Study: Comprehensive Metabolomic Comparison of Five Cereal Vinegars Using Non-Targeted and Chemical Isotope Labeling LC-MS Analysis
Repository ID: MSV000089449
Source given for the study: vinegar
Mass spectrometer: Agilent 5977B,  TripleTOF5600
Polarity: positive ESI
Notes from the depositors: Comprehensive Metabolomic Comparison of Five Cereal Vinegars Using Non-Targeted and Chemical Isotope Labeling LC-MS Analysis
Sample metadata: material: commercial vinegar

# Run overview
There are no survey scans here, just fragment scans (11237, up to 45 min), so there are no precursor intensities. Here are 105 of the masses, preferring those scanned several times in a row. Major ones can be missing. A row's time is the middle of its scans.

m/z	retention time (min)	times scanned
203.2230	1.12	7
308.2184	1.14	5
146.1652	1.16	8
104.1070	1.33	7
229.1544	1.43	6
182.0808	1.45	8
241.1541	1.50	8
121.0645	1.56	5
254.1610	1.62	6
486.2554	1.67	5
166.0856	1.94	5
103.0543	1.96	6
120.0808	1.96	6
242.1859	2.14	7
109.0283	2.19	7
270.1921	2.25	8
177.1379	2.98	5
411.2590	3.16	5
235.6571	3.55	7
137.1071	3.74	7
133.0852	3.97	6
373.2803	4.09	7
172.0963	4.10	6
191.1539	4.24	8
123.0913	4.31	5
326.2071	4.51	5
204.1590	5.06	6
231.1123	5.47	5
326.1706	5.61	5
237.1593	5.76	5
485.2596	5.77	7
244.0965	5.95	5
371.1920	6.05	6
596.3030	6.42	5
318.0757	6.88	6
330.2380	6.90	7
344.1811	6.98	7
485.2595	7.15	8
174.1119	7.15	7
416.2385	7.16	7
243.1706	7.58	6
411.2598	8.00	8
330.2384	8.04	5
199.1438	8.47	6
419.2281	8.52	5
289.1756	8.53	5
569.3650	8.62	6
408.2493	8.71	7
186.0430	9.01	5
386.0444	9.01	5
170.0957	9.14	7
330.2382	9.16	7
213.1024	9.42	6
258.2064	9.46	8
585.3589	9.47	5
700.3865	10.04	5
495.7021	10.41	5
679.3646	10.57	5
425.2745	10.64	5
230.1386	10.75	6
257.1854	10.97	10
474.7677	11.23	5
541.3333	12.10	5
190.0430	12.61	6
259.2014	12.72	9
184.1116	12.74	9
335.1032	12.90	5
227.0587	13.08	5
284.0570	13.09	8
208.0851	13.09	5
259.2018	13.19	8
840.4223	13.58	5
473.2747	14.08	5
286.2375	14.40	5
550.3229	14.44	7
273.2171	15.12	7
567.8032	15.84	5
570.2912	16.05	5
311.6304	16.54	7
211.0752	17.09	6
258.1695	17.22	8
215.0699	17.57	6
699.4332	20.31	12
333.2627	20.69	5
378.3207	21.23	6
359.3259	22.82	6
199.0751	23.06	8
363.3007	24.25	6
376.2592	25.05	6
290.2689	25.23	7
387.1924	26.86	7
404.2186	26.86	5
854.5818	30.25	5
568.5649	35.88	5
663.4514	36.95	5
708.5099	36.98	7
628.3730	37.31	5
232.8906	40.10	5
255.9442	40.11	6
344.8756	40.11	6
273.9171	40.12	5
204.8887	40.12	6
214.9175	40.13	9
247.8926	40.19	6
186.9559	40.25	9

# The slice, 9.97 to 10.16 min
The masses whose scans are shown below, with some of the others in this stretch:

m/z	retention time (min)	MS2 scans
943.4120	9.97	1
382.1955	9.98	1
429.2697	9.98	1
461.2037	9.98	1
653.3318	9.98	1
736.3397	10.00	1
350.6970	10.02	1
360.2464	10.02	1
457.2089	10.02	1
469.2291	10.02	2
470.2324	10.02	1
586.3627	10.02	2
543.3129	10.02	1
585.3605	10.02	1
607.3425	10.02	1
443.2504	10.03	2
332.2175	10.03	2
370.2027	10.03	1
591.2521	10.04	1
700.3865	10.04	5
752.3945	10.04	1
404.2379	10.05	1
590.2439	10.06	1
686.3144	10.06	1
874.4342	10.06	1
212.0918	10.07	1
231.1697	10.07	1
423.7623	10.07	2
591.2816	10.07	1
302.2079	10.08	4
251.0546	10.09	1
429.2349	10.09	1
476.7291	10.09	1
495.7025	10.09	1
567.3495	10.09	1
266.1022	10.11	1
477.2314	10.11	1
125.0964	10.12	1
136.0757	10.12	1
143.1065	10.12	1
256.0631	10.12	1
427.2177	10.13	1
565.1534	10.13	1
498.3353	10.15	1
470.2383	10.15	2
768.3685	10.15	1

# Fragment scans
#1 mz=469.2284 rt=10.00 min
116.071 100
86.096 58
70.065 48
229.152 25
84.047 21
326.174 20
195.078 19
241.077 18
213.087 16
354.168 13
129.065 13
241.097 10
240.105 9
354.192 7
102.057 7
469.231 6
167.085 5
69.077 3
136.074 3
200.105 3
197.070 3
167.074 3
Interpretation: Ion C21H33N4O8+, likely [M+H]+ of C21H32N4O8; structure open. (p = 0.74).
Candidates for C21H34N4O9 [M+H-H2O]+, with the chance of each: 0.14 CCC(C)C(NC(=O)C(CCC(=O)O)NC(=O)C(N)CCC(=O)O)C(=O)N1CCCC1C(=O)O (in silico) | 0.86 not listed
Fragment ions: 70.065 = C4H8N+ | 86.096 = C5H12N+ | 116.071 = C5H10NO2+ | 129.065 = C5H9N2O2+ | 167.085 = C13H11+ | 195.078 = C9H11N2O3+ | 213.087 = C9H13N2O4+ | 241.097 = C14H13N2O2+ | 354.168 = C16H24N3O6+ (C5H9NO2 lost) | 354.192 = C18H28NO6+ (C3H5N3O2 lost) | 469.231 = C21H33N4O8+ precursor

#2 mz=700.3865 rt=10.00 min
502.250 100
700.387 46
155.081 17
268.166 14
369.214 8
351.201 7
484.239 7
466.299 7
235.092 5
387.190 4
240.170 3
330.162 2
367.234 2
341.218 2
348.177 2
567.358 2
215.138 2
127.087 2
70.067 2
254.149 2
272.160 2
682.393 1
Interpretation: Ion C31H54N7O11+, likely [M+H]+ of C31H53N7O11; structure open. (p = 0.98).
Fragment ions: 235.092 = C8H15N2O6+ | 268.166 = C13H22N3O3+ | 700.387 = C31H54N7O11+ precursor

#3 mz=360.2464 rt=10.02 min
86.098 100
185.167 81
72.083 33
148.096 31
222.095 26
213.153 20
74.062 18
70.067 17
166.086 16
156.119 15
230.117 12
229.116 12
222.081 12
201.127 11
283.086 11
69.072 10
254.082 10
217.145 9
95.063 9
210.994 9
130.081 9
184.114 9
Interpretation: Composition C17H34N3O5+; not identified further. This scan alone may not settle the call.

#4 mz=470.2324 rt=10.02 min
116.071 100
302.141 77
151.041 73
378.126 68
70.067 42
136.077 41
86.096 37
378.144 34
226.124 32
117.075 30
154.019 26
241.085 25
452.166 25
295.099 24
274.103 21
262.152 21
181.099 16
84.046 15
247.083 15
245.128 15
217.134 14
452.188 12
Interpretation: Best ion formula, uncertain: C21H33N4O8+. What was isolated is the M+1 isotope of that ion. (p = 0.88)

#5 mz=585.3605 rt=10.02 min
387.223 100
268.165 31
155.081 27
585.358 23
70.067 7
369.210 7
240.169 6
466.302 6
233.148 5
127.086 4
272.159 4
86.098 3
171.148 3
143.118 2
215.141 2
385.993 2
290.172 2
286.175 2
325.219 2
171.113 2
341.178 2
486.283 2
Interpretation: Best ion formula, uncertain: C27H49N6O8+. Another ion of the same compound would help confirm this. (p = 0.61).
Fragment ions: 127.086 = C6H11N2O+ | 155.081 = C7H11N2O2+ | 268.165 = C13H22N3O3+ | 369.210 = C12H29N6O7+ | 466.302 = C23H40N5O5+ (C4H9NO3 lost) | 585.358 = C27H49N6O8+ precursor

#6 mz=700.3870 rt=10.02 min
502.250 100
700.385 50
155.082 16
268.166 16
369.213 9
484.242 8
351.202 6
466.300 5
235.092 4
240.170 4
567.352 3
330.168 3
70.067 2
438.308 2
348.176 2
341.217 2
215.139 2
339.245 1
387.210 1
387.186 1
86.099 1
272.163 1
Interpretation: Ion C31H54N7O11+, likely [M+H]+ of C31H53N7O11; structure open. (p = 0.98).
Fragment ions: 155.082 = C7H11N2O2+ | 235.092 = C8H15N2O6+ | 268.166 = C13H22N3O3+ | 484.242 = C21H34N5O8+ | 700.385 = C31H54N7O11+ precursor

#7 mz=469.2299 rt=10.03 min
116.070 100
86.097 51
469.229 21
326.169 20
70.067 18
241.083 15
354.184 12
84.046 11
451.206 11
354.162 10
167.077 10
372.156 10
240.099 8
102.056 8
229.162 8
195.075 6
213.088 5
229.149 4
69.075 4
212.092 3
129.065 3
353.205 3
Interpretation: Ion C21H33N4O8+, likely [M+H]+ of C21H32N4O8; structure open. (p = 0.74). Likely class: Polypeptides.
Candidates for C21H34N4O9 [M+H-H2O]+, with the chance of each: 0.14 CCC(C)C(NC(=O)C(CCC(=O)O)NC(=O)C(N)CCC(=O)O)C(=O)N1CCCC1C(=O)O (in silico) | 0.86 not listed
Fragment ions: 86.097 = C5H12N+ | 102.056 = C4H8NO2+ | 116.070 = C5H10NO2+ | 213.088 = C9H13N2O4+ | 240.099 = C10H14N3O4+ | 241.083 = C10H13N2O5+ | 354.184 = C20H24N3O3+ | 372.156 = C19H22N3O5+ | 469.229 = C21H33N4O8+ precursor

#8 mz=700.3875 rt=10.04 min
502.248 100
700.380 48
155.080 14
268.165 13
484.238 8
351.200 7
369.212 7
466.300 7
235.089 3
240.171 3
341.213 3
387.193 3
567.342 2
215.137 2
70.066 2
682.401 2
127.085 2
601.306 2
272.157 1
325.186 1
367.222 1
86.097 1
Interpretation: Ion C31H54N7O11+, likely [M+H]+ of C31H53N7O11; structure open. (p = 0.98).
Fragment ions: 155.080 = C5H9N5O+• | 268.165 = C13H22N3O3+ | 502.248 = C16H36N7O11+ (C15H18 lost) | 700.380 = C31H54N7O11+ precursor

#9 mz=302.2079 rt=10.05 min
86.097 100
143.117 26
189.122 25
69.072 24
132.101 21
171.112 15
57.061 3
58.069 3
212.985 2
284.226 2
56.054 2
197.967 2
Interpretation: Ion C14H28N3O4+, likely [M+H]+ of C14H27N3O4; structure open. (p = 0.97).
Fragment ions: 86.097 = C5H12N+ | 132.101 = C6H14NO2+ (C8H14N2O2 lost) | 143.117 = C7H15N2O+ (C7H13NO3 lost) | 171.112 = C8H15N2O2+ (C6H13NO2 lost) | 189.122 = C8H17N2O3+ (C6H11NO lost)

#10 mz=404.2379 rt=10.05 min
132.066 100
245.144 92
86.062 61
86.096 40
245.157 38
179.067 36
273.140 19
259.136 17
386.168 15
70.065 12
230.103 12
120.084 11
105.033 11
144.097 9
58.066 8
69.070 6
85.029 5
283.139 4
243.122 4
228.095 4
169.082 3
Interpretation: Small ions: 132.066 C5H10NO3+, 86.096 C5H12N+, 70.065 C4H8N+, 69.070 C5H9+. Often a marker: 86.096 (leucine or isoleucine immonium); isomers are possible.

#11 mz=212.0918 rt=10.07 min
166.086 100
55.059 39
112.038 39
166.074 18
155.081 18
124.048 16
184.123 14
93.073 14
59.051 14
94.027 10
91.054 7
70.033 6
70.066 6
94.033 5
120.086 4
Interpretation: Ion C10H14NO4+, likely [M+H]+ of C10H13NO4; structure open.

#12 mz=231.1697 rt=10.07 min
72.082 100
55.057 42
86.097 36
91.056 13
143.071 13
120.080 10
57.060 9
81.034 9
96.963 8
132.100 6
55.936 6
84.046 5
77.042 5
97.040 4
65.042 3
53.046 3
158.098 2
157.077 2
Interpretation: Ion C11H23N2O3+, likely [M+H]+ of C11H22N2O3; structure open. This scan alone may not settle the call. (p = 0.78).
Candidates for C11H22N2O3 [M+H]+, with the chance of each: 0.15 Valylleucine, CC(C)CC(NC(=O)C(N)C(C)C)C(=O)O | 0.85 not listed
Fragment ions: 72.082 = C4H10N+ (C7H13NO3 lost) | 81.034 = C5H5O+ | 86.097 = C5H12N+ (C6H11NO3 lost) | 97.040 = C4H5N2O+ | 120.080 = C8H10N+ | 143.071 = C7H11O3+ (C4H12N2 lost)

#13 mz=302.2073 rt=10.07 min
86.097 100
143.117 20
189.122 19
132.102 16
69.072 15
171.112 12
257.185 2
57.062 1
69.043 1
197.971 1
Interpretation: Ion C14H28N3O4+, likely [M+H]+ of C14H27N3O4; structure open. This scan alone may not settle the call. (p = 0.85).
Candidates for C14H27N3O4 [M+H]+, with the chance of each: 0.11 CC(C)CC(N)C(=O)NCC(=O)NC(CC(C)C)C(=O)O | 0.07 Leu-Gly-Ile, CCC(C)C(NC(=O)CNC(=O)C(N)CC(C)C)C(=O)O | 0.06 Ile-Gly-Leu, CCC(C)C(N)C(=O)NCC(=O)NC(CC(C)C)C(=O)O | 0.04 Ile-Gly-Ile, CCC(C)C(N)C(=O)NCC(=O)NC(C(=O)O)C(C)CC | 0.72 not listed
Fragment ions: 86.097 = C5H12N+ | 132.102 = C6H14NO2+ (C8H14N2O2 lost)

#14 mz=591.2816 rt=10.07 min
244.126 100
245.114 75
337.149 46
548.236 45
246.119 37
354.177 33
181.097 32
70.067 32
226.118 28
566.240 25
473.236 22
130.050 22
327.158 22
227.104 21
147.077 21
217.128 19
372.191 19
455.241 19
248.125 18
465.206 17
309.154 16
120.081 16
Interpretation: Small ions: 130.050 C5H8NO3+, 120.081 C8H10N+. Often a marker: 120.081 (phenylalanine immonium); isomers are possible.

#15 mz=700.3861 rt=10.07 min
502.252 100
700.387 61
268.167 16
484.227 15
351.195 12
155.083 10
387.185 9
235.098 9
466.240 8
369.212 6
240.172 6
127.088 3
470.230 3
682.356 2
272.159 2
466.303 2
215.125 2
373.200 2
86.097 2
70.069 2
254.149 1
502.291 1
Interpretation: Ion C31H54N7O11+, likely [M+H]+ of C31H53N7O11; structure open. (p = 0.96).
Fragment ions: 155.083 = C7H11N2O2+ | 502.252 = C21H36N5O9+ (C10H18N2O2 lost) | 700.387 = C31H54N7O11+ precursor

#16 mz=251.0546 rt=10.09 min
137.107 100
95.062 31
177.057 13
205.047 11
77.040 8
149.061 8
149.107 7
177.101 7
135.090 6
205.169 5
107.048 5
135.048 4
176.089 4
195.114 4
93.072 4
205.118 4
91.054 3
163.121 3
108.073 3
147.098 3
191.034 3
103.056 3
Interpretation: Small ions: 77.040 C6H5+.

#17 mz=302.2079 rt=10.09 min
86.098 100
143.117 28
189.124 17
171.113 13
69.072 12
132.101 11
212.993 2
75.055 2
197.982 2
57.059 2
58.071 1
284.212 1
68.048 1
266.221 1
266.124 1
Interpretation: Best ion formula, uncertain: C14H28N3O4+. This scan alone may not settle the call. Some main peaks are unassigned, so the spectrum may be mixed.

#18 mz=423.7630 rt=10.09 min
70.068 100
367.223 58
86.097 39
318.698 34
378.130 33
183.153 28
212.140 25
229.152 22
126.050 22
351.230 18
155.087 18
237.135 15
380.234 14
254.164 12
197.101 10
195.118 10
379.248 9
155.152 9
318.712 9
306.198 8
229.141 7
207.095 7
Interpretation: Small ions: 155.087 C12H11+, 86.097 C5H12N+. Often a marker: 86.097 (leucine or isoleucine immonium); isomers are possible.

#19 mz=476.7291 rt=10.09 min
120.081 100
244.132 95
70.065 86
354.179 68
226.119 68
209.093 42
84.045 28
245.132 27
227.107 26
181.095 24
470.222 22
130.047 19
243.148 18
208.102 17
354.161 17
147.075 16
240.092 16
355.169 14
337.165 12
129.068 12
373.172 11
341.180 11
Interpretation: Small ions: 120.081 C8H10N+, 84.045 C4H6NO+, 70.065 C4H8N+. Often a marker: 120.081 (phenylalanine immonium), 84.045 (glutamate or glutamine fragment), 70.065 (proline immonium); isomers are possible.

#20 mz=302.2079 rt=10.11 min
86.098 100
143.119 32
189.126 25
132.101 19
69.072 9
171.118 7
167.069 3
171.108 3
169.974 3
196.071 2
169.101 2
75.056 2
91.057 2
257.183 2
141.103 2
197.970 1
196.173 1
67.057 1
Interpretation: Ion C14H28N3O4+, likely [M+H]+ of C14H27N3O4; structure open. (p = 0.96).
Fragment ions: 86.098 = C5H12N+ | 132.101 = C6H14NO2+ (C8H14N2O2 lost) | 143.119 = C7H15N2O+ (C7H13NO3 lost) | 171.118 = C13H15+ | 189.126 = C11H15N3+•

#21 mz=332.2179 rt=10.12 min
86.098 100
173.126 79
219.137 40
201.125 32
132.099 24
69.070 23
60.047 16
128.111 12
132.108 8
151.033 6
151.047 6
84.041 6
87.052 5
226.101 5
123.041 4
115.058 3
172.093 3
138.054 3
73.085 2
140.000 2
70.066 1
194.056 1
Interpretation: Composition C15H30N3O5+; not identified further. This scan alone may not settle the call. Some main peaks are unassigned, so the spectrum may be mixed.

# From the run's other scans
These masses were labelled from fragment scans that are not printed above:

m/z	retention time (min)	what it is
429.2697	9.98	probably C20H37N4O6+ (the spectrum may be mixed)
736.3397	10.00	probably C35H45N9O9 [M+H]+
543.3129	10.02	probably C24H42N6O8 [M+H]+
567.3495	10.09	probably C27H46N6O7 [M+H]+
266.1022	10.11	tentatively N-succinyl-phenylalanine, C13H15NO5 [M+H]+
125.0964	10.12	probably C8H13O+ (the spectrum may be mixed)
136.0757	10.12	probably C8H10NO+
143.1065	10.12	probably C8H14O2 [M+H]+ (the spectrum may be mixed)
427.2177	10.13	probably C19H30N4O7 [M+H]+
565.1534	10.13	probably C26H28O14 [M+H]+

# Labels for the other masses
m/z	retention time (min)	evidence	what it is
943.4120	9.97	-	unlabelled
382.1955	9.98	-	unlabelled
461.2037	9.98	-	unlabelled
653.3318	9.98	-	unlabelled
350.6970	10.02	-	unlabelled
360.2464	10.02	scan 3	probably C17H34N3O5+
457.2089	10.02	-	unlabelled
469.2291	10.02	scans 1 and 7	probably C21H32N4O8 [M+H]+
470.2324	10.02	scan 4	perhaps an isotope peak of C21H33N4O8+
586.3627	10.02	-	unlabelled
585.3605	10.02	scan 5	tentatively C27H49N6O8+
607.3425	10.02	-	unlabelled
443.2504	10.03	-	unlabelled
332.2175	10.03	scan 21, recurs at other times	probably C15H30N3O5+ (the spectrum may be mixed) (perhaps background, or a peak's tail)
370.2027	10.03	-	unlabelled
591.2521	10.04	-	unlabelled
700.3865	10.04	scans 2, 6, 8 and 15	probably C31H53N7O11 [M+H]+
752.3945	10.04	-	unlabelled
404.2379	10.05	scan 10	unlabelled
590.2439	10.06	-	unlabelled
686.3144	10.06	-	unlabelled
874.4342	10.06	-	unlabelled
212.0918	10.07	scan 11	probably C10H13NO4 [M+H]+
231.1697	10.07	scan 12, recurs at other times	probably C11H22N2O3 [M+H]+ (perhaps background, or a peak's tail)
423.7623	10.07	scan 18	unlabelled
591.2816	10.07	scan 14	unlabelled
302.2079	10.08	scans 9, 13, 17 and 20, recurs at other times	probably C14H27N3O4 [M+H]+ (perhaps background, or a peak's tail)
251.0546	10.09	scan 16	unlabelled
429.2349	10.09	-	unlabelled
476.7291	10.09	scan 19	unlabelled
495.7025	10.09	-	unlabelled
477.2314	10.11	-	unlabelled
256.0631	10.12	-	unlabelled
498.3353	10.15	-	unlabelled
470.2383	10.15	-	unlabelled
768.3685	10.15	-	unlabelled